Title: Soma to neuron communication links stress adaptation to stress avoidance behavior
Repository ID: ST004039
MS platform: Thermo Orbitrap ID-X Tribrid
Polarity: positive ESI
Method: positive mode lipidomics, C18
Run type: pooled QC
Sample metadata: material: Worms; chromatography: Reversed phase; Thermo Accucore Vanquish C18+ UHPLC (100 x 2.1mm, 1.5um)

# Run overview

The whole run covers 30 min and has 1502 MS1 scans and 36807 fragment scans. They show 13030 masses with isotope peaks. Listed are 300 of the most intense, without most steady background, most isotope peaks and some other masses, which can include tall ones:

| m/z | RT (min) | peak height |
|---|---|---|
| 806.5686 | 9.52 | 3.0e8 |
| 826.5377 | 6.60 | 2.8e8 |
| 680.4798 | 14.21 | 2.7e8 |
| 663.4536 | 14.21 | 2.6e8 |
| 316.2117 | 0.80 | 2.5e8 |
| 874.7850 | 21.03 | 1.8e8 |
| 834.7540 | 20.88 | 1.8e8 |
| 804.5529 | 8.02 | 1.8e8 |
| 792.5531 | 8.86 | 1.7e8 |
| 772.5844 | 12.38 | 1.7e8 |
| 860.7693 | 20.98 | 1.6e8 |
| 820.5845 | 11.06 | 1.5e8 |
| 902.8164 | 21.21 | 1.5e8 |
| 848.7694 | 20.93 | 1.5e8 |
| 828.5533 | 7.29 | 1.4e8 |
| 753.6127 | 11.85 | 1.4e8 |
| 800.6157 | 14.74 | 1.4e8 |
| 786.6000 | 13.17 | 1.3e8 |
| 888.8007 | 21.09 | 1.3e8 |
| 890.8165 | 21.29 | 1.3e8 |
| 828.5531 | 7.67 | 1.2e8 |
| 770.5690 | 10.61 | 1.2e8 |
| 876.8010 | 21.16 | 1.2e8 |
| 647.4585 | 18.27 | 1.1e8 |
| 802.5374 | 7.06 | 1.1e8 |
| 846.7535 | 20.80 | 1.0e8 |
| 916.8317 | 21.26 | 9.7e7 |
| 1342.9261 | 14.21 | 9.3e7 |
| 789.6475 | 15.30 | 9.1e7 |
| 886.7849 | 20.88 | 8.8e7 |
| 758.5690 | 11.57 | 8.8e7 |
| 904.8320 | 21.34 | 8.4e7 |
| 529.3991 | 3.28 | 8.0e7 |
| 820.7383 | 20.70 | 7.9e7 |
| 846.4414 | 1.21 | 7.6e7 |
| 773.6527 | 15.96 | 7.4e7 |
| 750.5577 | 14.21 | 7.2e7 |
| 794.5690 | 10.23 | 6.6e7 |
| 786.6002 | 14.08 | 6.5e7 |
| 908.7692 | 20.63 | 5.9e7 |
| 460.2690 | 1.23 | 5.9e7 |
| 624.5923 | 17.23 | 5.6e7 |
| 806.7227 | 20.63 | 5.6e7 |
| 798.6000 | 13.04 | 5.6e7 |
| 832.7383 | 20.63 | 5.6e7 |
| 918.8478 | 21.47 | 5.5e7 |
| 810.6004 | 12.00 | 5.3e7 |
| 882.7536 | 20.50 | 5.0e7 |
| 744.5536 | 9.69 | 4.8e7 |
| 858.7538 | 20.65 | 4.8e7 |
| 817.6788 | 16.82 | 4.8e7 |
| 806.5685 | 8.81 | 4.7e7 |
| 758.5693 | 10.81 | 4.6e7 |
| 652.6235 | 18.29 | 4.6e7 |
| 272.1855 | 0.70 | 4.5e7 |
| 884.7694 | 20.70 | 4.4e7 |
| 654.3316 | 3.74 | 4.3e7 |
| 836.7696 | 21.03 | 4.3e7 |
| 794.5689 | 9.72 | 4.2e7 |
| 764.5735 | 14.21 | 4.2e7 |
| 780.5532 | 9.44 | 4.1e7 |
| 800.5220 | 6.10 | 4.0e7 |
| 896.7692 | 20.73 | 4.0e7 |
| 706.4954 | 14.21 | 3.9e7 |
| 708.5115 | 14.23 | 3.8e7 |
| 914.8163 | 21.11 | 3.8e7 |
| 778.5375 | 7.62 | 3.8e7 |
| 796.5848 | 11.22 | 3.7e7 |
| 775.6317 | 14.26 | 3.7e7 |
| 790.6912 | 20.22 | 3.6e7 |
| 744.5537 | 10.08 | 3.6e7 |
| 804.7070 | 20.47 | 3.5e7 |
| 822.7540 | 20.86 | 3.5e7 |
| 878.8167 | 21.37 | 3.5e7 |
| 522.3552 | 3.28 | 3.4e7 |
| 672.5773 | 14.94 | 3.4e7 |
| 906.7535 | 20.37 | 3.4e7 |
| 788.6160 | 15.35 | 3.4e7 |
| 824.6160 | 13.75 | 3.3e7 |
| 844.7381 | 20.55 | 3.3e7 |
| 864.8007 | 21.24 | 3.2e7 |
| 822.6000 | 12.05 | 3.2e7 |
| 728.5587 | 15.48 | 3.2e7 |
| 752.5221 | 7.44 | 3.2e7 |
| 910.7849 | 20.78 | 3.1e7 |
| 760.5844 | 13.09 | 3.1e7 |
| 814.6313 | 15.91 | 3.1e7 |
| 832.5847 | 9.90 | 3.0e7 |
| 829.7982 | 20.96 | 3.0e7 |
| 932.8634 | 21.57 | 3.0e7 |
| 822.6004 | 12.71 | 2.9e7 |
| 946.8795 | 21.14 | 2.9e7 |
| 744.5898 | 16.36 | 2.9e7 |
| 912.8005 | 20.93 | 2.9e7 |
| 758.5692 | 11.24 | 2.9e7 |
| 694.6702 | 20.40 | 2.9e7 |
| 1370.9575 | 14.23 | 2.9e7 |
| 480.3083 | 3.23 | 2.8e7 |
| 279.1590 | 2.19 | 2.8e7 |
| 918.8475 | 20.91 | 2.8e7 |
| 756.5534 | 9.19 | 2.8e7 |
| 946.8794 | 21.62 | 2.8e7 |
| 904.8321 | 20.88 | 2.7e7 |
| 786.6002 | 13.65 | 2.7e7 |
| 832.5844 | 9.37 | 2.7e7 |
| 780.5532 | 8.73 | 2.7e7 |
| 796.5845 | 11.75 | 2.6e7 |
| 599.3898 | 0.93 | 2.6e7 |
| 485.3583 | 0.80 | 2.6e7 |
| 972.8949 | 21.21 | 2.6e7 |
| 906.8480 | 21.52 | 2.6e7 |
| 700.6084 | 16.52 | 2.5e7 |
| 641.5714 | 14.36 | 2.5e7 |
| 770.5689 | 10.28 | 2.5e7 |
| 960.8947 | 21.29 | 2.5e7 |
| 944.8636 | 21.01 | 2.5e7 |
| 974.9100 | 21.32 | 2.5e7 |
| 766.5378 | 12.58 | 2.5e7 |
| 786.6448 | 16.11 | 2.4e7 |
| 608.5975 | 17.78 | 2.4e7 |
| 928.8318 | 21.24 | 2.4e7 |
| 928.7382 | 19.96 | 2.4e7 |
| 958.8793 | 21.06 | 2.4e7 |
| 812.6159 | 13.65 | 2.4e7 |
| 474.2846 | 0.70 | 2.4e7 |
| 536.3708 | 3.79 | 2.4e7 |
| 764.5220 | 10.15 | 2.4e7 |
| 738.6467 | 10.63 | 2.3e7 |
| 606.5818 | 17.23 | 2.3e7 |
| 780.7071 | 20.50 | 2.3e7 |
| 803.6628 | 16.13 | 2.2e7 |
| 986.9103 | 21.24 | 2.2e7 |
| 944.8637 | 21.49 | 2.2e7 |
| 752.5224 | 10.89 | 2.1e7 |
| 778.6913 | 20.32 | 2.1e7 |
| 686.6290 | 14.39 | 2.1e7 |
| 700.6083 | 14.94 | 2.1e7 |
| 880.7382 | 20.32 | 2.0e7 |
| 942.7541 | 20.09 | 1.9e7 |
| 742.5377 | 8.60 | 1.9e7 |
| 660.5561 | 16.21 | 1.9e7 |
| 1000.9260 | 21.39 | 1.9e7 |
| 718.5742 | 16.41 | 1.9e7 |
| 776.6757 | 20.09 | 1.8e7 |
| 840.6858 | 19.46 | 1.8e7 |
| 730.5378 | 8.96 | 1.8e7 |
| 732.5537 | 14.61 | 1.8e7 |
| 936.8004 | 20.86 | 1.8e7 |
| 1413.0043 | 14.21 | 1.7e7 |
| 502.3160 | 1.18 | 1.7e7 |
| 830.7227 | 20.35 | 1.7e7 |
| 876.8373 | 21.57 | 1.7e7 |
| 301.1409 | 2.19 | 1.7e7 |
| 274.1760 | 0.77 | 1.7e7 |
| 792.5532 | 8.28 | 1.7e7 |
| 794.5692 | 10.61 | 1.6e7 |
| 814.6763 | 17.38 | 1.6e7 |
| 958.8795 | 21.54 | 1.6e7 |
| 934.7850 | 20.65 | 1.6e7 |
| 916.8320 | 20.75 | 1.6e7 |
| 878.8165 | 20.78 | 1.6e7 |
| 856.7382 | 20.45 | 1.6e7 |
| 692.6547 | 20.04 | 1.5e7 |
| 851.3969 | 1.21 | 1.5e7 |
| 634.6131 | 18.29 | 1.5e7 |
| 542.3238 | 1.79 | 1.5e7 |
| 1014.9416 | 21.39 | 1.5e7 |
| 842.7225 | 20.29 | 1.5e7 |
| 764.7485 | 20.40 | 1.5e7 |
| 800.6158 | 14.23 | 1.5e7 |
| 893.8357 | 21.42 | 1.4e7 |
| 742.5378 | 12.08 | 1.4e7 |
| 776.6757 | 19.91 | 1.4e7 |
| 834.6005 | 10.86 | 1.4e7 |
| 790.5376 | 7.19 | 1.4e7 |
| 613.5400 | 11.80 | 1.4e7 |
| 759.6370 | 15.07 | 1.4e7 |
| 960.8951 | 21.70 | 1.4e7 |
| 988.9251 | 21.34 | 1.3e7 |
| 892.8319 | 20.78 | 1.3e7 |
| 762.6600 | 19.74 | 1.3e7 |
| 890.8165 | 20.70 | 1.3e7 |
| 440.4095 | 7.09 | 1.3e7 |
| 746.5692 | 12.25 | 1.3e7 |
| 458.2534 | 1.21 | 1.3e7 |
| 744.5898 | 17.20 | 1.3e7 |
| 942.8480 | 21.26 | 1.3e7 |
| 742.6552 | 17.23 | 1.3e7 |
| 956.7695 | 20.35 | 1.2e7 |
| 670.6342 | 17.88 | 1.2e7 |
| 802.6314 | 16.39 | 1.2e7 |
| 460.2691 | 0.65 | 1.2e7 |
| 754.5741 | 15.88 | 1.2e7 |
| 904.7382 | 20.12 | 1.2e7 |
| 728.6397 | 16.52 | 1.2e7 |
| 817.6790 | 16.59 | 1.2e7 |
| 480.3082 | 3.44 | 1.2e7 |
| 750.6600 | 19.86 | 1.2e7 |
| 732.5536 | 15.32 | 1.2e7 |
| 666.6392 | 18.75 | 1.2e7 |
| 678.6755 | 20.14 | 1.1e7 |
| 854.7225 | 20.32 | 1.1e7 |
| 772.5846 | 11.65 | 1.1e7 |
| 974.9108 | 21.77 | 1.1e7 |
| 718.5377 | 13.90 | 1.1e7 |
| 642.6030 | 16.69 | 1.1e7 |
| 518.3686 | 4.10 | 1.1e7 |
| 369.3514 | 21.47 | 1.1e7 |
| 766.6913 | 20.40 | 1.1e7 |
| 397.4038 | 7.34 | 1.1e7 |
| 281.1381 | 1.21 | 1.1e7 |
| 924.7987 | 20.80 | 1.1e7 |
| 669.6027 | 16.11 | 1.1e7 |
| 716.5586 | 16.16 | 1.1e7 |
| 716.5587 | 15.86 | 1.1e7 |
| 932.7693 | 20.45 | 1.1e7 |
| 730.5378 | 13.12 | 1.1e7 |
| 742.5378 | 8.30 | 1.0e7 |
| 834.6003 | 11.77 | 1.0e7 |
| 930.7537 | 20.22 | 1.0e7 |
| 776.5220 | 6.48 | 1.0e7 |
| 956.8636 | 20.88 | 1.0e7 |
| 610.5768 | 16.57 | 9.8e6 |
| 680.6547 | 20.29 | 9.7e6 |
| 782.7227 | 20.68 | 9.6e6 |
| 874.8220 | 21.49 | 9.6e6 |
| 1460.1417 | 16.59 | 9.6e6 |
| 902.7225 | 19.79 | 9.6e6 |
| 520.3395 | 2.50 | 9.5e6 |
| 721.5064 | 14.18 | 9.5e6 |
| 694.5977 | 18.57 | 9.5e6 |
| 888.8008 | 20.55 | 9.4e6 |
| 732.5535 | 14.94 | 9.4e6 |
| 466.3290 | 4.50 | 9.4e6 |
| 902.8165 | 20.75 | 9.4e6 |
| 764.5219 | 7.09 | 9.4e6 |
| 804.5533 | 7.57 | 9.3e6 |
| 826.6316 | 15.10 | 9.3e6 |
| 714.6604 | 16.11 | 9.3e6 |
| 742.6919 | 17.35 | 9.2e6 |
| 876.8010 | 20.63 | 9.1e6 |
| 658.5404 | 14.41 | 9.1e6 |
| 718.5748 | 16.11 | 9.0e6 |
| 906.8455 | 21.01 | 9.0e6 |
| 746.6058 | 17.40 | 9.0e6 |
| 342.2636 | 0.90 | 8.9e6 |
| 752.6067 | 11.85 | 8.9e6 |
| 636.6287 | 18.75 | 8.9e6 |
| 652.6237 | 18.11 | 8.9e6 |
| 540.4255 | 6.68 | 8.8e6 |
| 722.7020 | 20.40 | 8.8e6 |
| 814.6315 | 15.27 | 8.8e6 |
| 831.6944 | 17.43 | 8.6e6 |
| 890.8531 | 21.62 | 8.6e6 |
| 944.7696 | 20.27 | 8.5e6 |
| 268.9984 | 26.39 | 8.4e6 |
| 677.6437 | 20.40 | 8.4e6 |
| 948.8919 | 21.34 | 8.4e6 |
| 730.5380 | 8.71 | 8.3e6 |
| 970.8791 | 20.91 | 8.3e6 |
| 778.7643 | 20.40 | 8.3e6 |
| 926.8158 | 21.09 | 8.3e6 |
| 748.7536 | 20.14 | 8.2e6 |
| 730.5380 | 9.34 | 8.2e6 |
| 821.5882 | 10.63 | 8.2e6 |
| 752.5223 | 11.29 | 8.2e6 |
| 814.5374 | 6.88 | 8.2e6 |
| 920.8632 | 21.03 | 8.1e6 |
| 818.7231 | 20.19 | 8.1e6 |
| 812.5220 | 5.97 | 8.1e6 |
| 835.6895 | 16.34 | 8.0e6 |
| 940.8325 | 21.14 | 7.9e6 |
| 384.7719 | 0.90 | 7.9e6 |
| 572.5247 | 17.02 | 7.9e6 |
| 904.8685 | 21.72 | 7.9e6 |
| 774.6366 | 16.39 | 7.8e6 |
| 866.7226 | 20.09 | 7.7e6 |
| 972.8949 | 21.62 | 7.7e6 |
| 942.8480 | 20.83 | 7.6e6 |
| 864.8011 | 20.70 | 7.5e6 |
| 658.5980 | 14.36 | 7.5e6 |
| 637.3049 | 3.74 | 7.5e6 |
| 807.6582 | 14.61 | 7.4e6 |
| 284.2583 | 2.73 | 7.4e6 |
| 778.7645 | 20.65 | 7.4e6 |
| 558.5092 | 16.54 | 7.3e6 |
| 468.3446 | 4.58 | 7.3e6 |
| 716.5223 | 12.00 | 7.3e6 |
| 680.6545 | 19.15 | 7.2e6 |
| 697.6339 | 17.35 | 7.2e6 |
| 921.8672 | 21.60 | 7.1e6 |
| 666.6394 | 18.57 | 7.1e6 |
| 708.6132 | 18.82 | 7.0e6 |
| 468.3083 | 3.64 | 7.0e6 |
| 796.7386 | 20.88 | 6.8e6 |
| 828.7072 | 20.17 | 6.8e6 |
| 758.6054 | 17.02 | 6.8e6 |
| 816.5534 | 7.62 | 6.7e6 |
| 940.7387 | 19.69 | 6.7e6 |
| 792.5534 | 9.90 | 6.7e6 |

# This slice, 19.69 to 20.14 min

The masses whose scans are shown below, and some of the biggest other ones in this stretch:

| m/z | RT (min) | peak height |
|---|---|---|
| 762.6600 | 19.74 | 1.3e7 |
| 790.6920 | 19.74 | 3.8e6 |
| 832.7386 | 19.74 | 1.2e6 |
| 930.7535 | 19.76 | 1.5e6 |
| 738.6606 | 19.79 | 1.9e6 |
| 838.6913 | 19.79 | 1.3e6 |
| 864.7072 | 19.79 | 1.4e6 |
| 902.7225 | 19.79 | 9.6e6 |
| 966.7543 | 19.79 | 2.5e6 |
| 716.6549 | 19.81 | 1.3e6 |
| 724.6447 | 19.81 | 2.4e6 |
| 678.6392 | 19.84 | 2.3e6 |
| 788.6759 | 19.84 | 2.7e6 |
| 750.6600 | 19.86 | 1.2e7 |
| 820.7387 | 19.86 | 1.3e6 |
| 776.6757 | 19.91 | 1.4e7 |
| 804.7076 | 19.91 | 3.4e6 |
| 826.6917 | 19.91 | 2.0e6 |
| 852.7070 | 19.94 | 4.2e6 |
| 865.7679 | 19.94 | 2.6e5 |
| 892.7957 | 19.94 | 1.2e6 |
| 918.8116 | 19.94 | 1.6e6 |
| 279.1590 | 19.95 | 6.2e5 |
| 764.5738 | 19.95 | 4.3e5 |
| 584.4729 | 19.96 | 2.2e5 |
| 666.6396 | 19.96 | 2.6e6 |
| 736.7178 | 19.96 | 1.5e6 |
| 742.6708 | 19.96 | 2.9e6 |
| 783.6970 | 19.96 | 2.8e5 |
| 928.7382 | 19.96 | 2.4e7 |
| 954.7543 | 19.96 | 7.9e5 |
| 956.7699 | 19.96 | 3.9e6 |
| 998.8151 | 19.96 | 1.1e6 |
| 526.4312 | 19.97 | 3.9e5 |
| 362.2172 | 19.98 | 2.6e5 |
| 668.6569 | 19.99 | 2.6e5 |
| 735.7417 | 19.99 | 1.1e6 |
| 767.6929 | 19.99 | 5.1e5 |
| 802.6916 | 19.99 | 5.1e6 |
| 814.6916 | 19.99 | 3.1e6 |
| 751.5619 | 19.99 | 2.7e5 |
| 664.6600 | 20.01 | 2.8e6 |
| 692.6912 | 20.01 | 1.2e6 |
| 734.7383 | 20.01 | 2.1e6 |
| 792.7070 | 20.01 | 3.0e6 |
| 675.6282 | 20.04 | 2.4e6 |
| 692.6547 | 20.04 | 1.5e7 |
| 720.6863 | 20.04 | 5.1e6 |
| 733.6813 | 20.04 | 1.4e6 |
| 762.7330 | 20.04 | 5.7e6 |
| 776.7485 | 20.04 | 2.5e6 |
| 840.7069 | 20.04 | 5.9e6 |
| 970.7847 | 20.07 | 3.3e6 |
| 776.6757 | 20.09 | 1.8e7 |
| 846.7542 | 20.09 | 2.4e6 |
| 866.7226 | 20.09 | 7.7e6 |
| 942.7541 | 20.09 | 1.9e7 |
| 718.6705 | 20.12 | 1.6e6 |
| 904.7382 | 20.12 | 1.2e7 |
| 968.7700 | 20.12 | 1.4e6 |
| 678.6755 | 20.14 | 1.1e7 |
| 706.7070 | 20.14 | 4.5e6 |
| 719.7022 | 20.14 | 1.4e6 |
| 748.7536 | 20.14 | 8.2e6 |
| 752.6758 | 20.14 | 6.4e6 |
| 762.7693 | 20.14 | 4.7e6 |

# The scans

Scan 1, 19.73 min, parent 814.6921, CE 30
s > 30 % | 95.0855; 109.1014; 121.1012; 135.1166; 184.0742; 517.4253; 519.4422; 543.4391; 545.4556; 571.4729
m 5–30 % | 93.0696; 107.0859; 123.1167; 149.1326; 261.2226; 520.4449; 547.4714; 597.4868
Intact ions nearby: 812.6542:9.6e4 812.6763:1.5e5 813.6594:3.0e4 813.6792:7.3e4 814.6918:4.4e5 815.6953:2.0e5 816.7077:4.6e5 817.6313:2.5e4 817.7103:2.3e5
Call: Lipid: TG 48:5 (C51H88O6, [M+NH4]+). Sum composition; the individual chains are not resolved.
Peaks: 597.4868: C39H65O4+ | 547.4714: C35H63O4+ | 545.4556: C35H61O4+ | 543.4391: C35H59O4+ | 517.4253: C33H57O4+ | 149.1326: C11H17+ | 135.1166: C10H15+ | 123.1167: C9H15+ | 121.1012: C9H13+ | 109.1014: C8H13+ | 107.0859: C8H11+ | 95.0855: C7H11+ | 93.0696: C7H9+

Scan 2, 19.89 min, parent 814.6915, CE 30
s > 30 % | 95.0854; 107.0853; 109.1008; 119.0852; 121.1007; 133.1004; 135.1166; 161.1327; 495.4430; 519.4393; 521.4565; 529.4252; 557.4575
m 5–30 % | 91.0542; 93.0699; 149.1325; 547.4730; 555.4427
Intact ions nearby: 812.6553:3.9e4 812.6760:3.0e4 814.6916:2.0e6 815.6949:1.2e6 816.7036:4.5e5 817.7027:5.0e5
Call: The ion is C51H92NO6+. (p = 1.00). Likely class: Glycerolipids.
Peaks: 529.4252: C34H57O4+ | 521.4565: C33H61O4+ | 519.4393: C33H59O4+ | 495.4430: C34H57NO+• | 161.1327: C12H17+ | 149.1325: C11H17+ | 135.1166: C10H15+ | 133.1004: C10H13+ | 121.1007: C9H13+ | 119.0852: C9H11+ | 109.1008: C8H13+ | 107.0853: C8H11+ | 95.0854: C7H11+ | 93.0699: C7H9+ | 91.0542: C7H7+

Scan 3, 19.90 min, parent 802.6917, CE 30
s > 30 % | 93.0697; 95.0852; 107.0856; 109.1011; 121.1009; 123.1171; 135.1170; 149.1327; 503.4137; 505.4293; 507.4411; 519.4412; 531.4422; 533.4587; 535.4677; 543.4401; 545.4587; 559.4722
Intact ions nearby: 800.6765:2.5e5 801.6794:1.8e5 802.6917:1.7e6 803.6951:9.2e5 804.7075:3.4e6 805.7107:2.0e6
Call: [M+NH4]+ of TG 47:4, C50H88O6 (rule-based lipid annotation). Sum composition; the individual chains are not resolved.
Peaks: 559.4722: C36H63O4+ | 543.4401: C35H59O4+ | 519.4412: C33H59O4+ | 507.4411: C32H59O4+ | 149.1327: C11H17+ | 135.1170: C10H15+ | 123.1171: C9H15+ | 121.1009: C9H13+ | 109.1011: C8H13+ | 107.0856: C8H11+ | 95.0852: C7H11+ | 93.0697: C7H9+

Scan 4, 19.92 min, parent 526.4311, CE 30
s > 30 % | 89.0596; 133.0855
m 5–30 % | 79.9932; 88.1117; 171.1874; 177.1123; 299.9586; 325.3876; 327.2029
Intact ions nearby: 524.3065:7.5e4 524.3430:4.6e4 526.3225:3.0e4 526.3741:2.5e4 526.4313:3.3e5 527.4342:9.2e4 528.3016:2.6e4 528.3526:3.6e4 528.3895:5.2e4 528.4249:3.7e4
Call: The ion is C27H60NO8+. (p = 0.99) Likely class: Organooxygen compounds.

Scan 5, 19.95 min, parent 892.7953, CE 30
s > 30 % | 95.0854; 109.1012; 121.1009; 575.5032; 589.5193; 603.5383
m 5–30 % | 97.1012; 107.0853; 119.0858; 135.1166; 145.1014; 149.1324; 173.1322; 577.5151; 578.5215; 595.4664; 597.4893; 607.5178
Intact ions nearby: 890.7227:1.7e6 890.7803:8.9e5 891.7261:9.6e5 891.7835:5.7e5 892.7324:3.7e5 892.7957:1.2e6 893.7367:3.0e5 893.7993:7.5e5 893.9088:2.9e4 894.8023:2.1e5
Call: Ion formula probably C55H106NO7+.
Peaks: 589.5193: C38H69O4+ | 575.5032: C37H67O4+ | 173.1322: C13H17+ | 149.1324: C11H17+ | 145.1014: C11H13+ | 135.1166: C10H15+ | 121.1009: C9H13+ | 119.0858: C9H11+ | 109.1012: C8H13+ | 107.0853: C8H11+ | 97.1012: C7H13+ | 95.0854: C7H11+

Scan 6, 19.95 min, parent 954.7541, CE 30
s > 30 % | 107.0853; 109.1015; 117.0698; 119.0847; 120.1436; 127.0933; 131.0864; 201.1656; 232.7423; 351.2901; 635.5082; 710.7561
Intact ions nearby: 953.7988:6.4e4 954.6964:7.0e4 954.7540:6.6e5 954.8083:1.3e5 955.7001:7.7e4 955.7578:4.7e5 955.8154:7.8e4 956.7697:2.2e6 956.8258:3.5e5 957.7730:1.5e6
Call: The ion is C62H100NO6+.

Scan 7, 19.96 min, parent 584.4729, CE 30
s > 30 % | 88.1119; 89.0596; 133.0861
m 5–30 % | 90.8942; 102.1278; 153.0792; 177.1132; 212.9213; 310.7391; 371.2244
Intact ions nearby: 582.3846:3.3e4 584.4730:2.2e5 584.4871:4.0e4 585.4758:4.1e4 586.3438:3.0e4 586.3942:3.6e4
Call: The ion is C30H66NO9+. (p = 0.97). Likely class: Organooxygen compounds.
Peaks: 133.0861: C6H13O3+ | 89.0596: C4H9O2+

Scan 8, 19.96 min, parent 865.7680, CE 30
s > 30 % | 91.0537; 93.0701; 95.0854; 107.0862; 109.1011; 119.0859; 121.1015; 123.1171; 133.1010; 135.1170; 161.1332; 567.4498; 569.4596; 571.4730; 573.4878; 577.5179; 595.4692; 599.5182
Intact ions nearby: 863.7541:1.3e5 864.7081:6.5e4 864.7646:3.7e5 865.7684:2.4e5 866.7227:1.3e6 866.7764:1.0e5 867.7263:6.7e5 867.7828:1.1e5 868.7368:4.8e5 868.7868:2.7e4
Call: Ion formula probably C53H102NO7+. The selected precursor is its M+1 isotope peak. (p = 0.73)

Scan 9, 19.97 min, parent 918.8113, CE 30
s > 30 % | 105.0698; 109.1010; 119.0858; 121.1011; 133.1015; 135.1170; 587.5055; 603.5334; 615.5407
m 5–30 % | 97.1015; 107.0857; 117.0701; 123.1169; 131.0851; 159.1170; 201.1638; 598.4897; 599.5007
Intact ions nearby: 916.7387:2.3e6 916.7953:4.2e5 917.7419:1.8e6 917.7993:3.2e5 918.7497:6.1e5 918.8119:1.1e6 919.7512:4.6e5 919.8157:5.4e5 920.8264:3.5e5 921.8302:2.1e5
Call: The ion is C57H108NO7+. (p = 0.92). Likely class: Glycerolipids.
Peaks: 603.5334: C39H71O4+ | 201.1638: C15H21+ | 159.1170: C12H15+ | 135.1170: C10H15+ | 133.1015: C10H13+ | 131.0851: C10H11+ | 123.1169: C9H15+ | 121.1011: C9H13+ | 119.0858: C9H11+ | 117.0701: C9H9+ | 109.1010: C8H13+ | 107.0857: C8H11+ | 105.0698: C8H9+ | 97.1015: C7H13+

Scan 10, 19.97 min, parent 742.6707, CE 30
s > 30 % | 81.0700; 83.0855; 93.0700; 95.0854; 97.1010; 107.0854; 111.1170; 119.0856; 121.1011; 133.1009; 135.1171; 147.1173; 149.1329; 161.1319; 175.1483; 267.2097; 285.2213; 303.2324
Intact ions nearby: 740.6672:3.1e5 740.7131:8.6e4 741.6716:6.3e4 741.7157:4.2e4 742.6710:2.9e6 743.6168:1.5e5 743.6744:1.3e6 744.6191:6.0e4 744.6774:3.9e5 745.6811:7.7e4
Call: Likely formula C48H84O4 ([M+NH4]+, ion C48H88NO4+). (p = 0.87).
Peaks: 285.2213: C20H29O+ | 267.2097: C20H27+ | 175.1483: C13H19+ | 161.1319: C12H17+ | 149.1329: C11H17+ | 147.1173: C11H15+ | 135.1171: C10H15+ | 133.1009: C10H13+ | 121.1011: C9H13+ | 119.0856: C9H11+ | 111.1170: C8H15+ | 107.0854: C8H11+ | 97.1010: C7H13+ | 95.0854: C7H11+ | 93.0700: C7H9+ | 83.0855: C6H11+ | 81.0700: C6H9+

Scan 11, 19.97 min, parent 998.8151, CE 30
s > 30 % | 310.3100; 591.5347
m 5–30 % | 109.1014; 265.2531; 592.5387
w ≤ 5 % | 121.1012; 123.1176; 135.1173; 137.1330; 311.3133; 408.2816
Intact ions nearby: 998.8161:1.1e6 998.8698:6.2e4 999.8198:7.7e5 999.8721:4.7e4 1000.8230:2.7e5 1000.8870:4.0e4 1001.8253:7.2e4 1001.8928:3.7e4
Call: Likely formula C58H112NO9P ([M+H]+, ion C58H113NO9P+). (p = 0.96). Likely class: Glycerophospholipids.
Structure candidates for C58H112NO9P [M+H]+, most likely first: CCCCCCCCC=CCCCCCCCC(=O)OC(COC(=O)CCCCCCCCCCCCCCCC)COP(=O)(O)OCCNC(=O)CCCCCCCCCCCCCCCCC: 0.11 | CCCCCCCCC=CCCCCCCCC(=O)OCC(COP(=O)(O)OCCNC(=O)CCCCCCCCCCCCCCCCC)OC(=O)CCCCCCCCCCCCCCCC: 0.08 | not listed: 0.81
Peaks: 591.5347: C38H71O4+ | 310.3100: C20H40NO+ | 265.2531: C18H33O+ | 109.1014: C8H13+

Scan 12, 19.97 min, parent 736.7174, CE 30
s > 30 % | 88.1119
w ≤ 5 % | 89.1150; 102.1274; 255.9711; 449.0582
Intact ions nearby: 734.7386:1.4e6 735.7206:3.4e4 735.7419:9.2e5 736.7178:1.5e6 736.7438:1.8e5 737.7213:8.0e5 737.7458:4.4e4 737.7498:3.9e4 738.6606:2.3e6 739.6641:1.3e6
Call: Ion formula probably C47H94NO4+. (p = 0.57)

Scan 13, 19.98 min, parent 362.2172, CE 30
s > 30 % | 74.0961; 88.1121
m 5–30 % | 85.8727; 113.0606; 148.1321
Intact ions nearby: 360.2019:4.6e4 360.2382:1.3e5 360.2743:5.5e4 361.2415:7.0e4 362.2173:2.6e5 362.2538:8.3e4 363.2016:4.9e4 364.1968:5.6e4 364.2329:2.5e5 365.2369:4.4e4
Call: Ion formula probably C17H32NO7+. This scan alone may not settle the call. (p = 0.73).
Peaks: 148.1321: C7H18NO2+ | 88.1121: C5H14N+ | 74.0961: C4H12N+

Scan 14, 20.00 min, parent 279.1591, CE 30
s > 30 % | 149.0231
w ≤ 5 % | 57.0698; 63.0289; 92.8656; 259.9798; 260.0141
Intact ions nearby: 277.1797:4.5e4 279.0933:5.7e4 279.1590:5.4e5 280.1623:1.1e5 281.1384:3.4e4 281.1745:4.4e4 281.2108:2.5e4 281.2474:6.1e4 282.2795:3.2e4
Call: Likely formula C16H22O4 ([M+H]+, ion C16H23O4+). (p = 0.95). Likely class: Benzene and substituted derivatives.
Peaks: 149.0231: C8H5O3+ | 57.0698: C4H9+

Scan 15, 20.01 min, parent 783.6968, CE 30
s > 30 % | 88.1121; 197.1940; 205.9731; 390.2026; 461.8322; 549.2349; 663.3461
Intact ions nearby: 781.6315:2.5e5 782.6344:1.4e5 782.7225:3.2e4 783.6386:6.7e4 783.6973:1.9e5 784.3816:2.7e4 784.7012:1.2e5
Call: Ion formula probably C50H91N2O4+. Another ion of the same compound would help confirm this.

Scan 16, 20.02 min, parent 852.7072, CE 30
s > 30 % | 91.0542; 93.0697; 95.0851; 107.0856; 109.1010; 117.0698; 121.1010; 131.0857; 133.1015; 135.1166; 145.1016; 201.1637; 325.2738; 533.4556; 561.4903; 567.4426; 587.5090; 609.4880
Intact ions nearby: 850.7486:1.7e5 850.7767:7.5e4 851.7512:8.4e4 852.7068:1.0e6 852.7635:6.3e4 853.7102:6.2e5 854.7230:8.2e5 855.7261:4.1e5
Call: The ion is C54H94NO6+. (p = 0.99). Likely class: Glycerolipids.
Peaks: 609.4880: C40H65O4+ | 561.4903: C39H63NO+• | 533.4556: C34H61O4+ | 325.2738: C20H37O3+ | 201.1637: C15H21+ | 145.1016: C11H13+ | 135.1166: C10H15+ | 133.1015: C10H13+ | 131.0857: C10H11+ | 121.1010: C9H13+ | 117.0698: C9H9+ | 109.1010: C8H13+ | 107.0856: C8H11+ | 95.0851: C7H11+ | 93.0697: C7H9+ | 91.0542: C7H7+

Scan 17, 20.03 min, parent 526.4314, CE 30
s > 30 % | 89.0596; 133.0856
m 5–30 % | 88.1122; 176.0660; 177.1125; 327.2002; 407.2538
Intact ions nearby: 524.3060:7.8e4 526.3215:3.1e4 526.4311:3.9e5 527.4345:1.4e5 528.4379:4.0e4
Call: The ion is C27H60NO8+. (p = 0.99). Likely class: Organooxygen compounds.
Peaks: 327.2002: C14H31O8+

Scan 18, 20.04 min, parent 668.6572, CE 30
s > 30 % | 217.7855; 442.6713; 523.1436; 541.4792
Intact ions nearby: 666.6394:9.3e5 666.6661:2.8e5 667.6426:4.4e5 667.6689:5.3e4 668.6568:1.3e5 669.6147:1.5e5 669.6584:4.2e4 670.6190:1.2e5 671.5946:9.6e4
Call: Ion formula probably C42H86NO4+. This scan alone may not settle the call. Much of the strong signal is not assigned to this ion.

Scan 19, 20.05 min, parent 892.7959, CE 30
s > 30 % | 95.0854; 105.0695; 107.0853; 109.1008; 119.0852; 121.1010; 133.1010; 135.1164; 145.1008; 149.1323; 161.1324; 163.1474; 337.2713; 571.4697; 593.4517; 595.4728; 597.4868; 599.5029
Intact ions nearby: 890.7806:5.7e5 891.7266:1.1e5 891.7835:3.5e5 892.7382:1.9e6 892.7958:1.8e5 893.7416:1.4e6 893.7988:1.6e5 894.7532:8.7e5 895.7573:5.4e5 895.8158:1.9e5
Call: Fragments with one fitting formula: 163.1474 C12H19+, 161.1324 C12H17+, 149.1323 C11H17+, 145.1008 C11H13+, 135.1164 C10H15+, 133.1010 C10H13+, 121.1010 C9H13+, 119.0852 C9H11+, 109.1008 C8H13+, 107.0853 C8H11+, 105.0695 C8H9+, 95.0854 C7H11+. The spectrum may be mixed.

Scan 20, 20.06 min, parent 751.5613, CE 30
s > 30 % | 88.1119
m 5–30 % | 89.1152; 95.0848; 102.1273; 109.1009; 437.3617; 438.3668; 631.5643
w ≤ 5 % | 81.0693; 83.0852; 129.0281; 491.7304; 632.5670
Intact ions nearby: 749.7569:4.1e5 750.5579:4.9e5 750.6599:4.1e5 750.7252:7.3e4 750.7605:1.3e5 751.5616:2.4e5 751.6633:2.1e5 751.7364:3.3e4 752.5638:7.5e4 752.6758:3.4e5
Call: Fragments with one fitting formula: 109.1009 C8H13+, 102.1273 C6H16N+, 88.1119 C5H14N+. The spectrum may be mixed.

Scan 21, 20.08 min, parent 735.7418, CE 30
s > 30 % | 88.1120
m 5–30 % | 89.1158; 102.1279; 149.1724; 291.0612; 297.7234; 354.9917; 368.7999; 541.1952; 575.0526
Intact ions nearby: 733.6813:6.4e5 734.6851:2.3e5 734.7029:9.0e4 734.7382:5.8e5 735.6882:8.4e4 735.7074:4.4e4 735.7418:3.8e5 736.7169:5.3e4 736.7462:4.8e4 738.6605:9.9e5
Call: Fragments with one fitting formula: 102.1279 C6H16N+, 88.1120 C5H14N+.

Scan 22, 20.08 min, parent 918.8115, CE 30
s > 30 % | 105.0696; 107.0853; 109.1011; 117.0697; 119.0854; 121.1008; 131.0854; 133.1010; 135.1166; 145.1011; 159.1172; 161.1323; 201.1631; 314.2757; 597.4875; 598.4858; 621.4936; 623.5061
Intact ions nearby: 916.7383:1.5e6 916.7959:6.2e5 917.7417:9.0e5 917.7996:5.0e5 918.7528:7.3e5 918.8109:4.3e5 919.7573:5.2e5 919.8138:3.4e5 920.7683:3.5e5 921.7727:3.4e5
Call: Ion formula probably C57H108NO7+. (p = 0.54) The spectrum may be mixed.
Peaks: 621.4936: C37H67NO6+• | 201.1631: C15H21+ | 161.1323: C12H17+ | 159.1172: C12H15+ | 145.1011: C11H13+ | 135.1166: C10H15+ | 133.1010: C10H13+ | 131.0854: C10H11+ | 121.1008: C9H13+ | 119.0854: C9H11+ | 117.0697: C9H9+ | 109.1011: C8H13+ | 107.0853: C8H11+ | 105.0696: C8H9+

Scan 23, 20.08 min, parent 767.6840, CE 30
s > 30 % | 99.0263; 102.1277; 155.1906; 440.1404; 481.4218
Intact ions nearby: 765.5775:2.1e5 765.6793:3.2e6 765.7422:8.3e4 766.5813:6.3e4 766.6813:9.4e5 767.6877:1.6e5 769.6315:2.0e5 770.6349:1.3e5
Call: Ion formula probably C46H91N2O6+. Another ion of the same compound would help confirm this. Much of the strong signal is not assigned to this ion.

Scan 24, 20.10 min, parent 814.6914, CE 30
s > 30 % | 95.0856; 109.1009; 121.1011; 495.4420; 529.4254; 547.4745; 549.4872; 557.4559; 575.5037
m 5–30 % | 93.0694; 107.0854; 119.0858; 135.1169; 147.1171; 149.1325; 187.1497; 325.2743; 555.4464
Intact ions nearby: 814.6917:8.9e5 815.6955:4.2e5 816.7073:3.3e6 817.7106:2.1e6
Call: The ion is C51H92NO6+. (p = 0.97). Likely class: Glycerolipids.
Peaks: 575.5037: C37H67O4+ | 557.4559: C36H61O4+ | 549.4872: C35H65O4+ | 529.4254: C34H57O4+ | 495.4420: C34H57NO+• | 149.1325: C11H17+ | 147.1171: C11H15+ | 135.1169: C10H15+ | 121.1011: C9H13+ | 119.0858: C9H11+ | 109.1009: C8H13+ | 107.0854: C8H11+ | 95.0856: C7H11+ | 93.0694: C7H9+

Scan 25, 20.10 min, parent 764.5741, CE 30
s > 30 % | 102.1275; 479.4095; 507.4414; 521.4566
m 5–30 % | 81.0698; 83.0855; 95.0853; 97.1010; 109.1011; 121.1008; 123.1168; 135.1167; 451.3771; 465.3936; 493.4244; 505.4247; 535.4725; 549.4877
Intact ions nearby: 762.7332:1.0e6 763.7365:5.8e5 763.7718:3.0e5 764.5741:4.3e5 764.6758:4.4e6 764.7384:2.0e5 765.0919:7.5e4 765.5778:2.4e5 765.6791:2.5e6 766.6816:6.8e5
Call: Fragments with one fitting formula: 135.1167 C10H15+, 123.1168 C9H15+, 121.1008 C9H13+, 109.1011 C8H13+, 102.1275 C6H16N+, 97.1010 C7H13+, 95.0853 C7H11+, 83.0855 C6H11+, 81.0698 C6H9+. The spectrum may be mixed.

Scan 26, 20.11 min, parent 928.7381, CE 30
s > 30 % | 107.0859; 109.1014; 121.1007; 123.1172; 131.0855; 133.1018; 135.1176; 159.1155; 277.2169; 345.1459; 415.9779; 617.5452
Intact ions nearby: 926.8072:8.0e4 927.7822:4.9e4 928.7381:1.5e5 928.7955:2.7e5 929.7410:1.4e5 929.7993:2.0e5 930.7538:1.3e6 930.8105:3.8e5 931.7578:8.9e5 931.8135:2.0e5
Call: Ion formula probably C60H98NO6+. (p = 0.74) The spectrum may be mixed.
Peaks: 133.1018: C10H13+ | 131.0855: C10H11+ | 123.1172: C9H15+ | 121.1007: C9H13+ | 109.1014: C8H13+ | 107.0859: C8H11+

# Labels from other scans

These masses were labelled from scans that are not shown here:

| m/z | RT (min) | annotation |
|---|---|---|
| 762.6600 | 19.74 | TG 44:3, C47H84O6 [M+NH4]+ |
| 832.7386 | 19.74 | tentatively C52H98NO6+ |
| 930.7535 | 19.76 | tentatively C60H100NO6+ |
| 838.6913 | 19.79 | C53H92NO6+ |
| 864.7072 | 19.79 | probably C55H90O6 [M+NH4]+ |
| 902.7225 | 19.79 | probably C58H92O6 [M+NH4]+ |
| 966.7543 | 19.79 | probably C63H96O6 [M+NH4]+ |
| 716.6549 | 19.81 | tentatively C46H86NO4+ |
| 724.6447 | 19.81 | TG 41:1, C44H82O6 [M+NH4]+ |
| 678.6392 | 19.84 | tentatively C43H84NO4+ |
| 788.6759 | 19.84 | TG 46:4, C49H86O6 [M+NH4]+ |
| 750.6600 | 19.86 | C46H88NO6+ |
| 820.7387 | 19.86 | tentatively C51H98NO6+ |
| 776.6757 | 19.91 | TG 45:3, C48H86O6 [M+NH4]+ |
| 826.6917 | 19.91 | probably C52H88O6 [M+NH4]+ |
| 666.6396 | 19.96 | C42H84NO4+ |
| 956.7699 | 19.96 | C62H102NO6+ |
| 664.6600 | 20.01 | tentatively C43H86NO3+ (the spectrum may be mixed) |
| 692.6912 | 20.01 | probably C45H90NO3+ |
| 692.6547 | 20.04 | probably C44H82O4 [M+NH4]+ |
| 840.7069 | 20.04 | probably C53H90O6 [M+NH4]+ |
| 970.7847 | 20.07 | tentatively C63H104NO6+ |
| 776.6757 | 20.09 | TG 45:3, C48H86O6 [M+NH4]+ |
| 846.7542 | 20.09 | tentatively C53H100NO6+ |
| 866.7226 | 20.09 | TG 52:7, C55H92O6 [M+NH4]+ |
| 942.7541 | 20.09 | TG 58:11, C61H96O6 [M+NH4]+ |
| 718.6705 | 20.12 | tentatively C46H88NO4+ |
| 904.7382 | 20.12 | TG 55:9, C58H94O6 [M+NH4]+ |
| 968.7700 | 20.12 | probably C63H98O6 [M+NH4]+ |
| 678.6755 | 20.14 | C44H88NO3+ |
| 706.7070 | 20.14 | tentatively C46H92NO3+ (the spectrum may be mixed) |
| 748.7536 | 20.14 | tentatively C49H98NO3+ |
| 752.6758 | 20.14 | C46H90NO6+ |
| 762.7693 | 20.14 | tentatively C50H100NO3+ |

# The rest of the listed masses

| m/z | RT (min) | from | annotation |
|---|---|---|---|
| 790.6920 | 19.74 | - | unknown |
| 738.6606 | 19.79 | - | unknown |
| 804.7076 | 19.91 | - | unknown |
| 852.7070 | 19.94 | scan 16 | C54H94NO6+ |
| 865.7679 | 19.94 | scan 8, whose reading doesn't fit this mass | unknown |
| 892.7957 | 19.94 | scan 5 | tentatively C55H106NO7+ |
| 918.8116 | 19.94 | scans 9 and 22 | C57H108NO7+ |
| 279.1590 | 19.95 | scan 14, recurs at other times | probably C16H22O4 [M+H]+ (perhaps background, or a peak's tail) |
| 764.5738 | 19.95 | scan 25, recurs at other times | unknown (perhaps background, or a peak's tail) |
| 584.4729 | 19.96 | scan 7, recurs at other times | C30H66NO9+ (perhaps background, or a peak's tail) |
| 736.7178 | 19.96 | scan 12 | tentatively C47H94NO4+ |
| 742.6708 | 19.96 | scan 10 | probably C48H84O4 [M+NH4]+ |
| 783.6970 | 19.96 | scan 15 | tentatively C50H91N2O4+ |
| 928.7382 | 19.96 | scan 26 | tentatively C60H98NO6+ (the spectrum may be mixed) |
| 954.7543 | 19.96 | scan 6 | probably C62H100NO6+ |
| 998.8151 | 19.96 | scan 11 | probably C58H112NO9P [M+H]+ |
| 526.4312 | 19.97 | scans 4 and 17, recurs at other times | C27H60NO8+ (perhaps background, or a peak's tail) |
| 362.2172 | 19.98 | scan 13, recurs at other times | tentatively C17H32NO7+ (perhaps background, or a peak's tail) |
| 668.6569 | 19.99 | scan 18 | tentatively C42H86NO4+ (the spectrum may be mixed) |
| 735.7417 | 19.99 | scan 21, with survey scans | probably an isotope peak of 734.7383 |
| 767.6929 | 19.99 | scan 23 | tentatively C46H91N2O6+ (the spectrum may be mixed) |
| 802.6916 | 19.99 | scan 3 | TG 47:4, C50H88O6 [M+NH4]+ |
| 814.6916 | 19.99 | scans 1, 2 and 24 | TG 48:5, C51H88O6 [M+NH4]+ |
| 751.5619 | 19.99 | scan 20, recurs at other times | unknown (perhaps background, or a peak's tail) |
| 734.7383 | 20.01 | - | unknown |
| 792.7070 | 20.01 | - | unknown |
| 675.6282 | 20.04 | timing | probably [M+H]+ of the molecule that gives 692.6547 (C44H82O4) |
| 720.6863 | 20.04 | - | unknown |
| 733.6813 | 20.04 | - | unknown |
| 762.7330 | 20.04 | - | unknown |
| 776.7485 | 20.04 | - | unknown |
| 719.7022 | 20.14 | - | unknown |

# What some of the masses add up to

- At 20.04 min, 2 masses probably come from one molecule, C44H82O4: 692.6547 [M+NH4]+ and 675.6282 [M+H]+.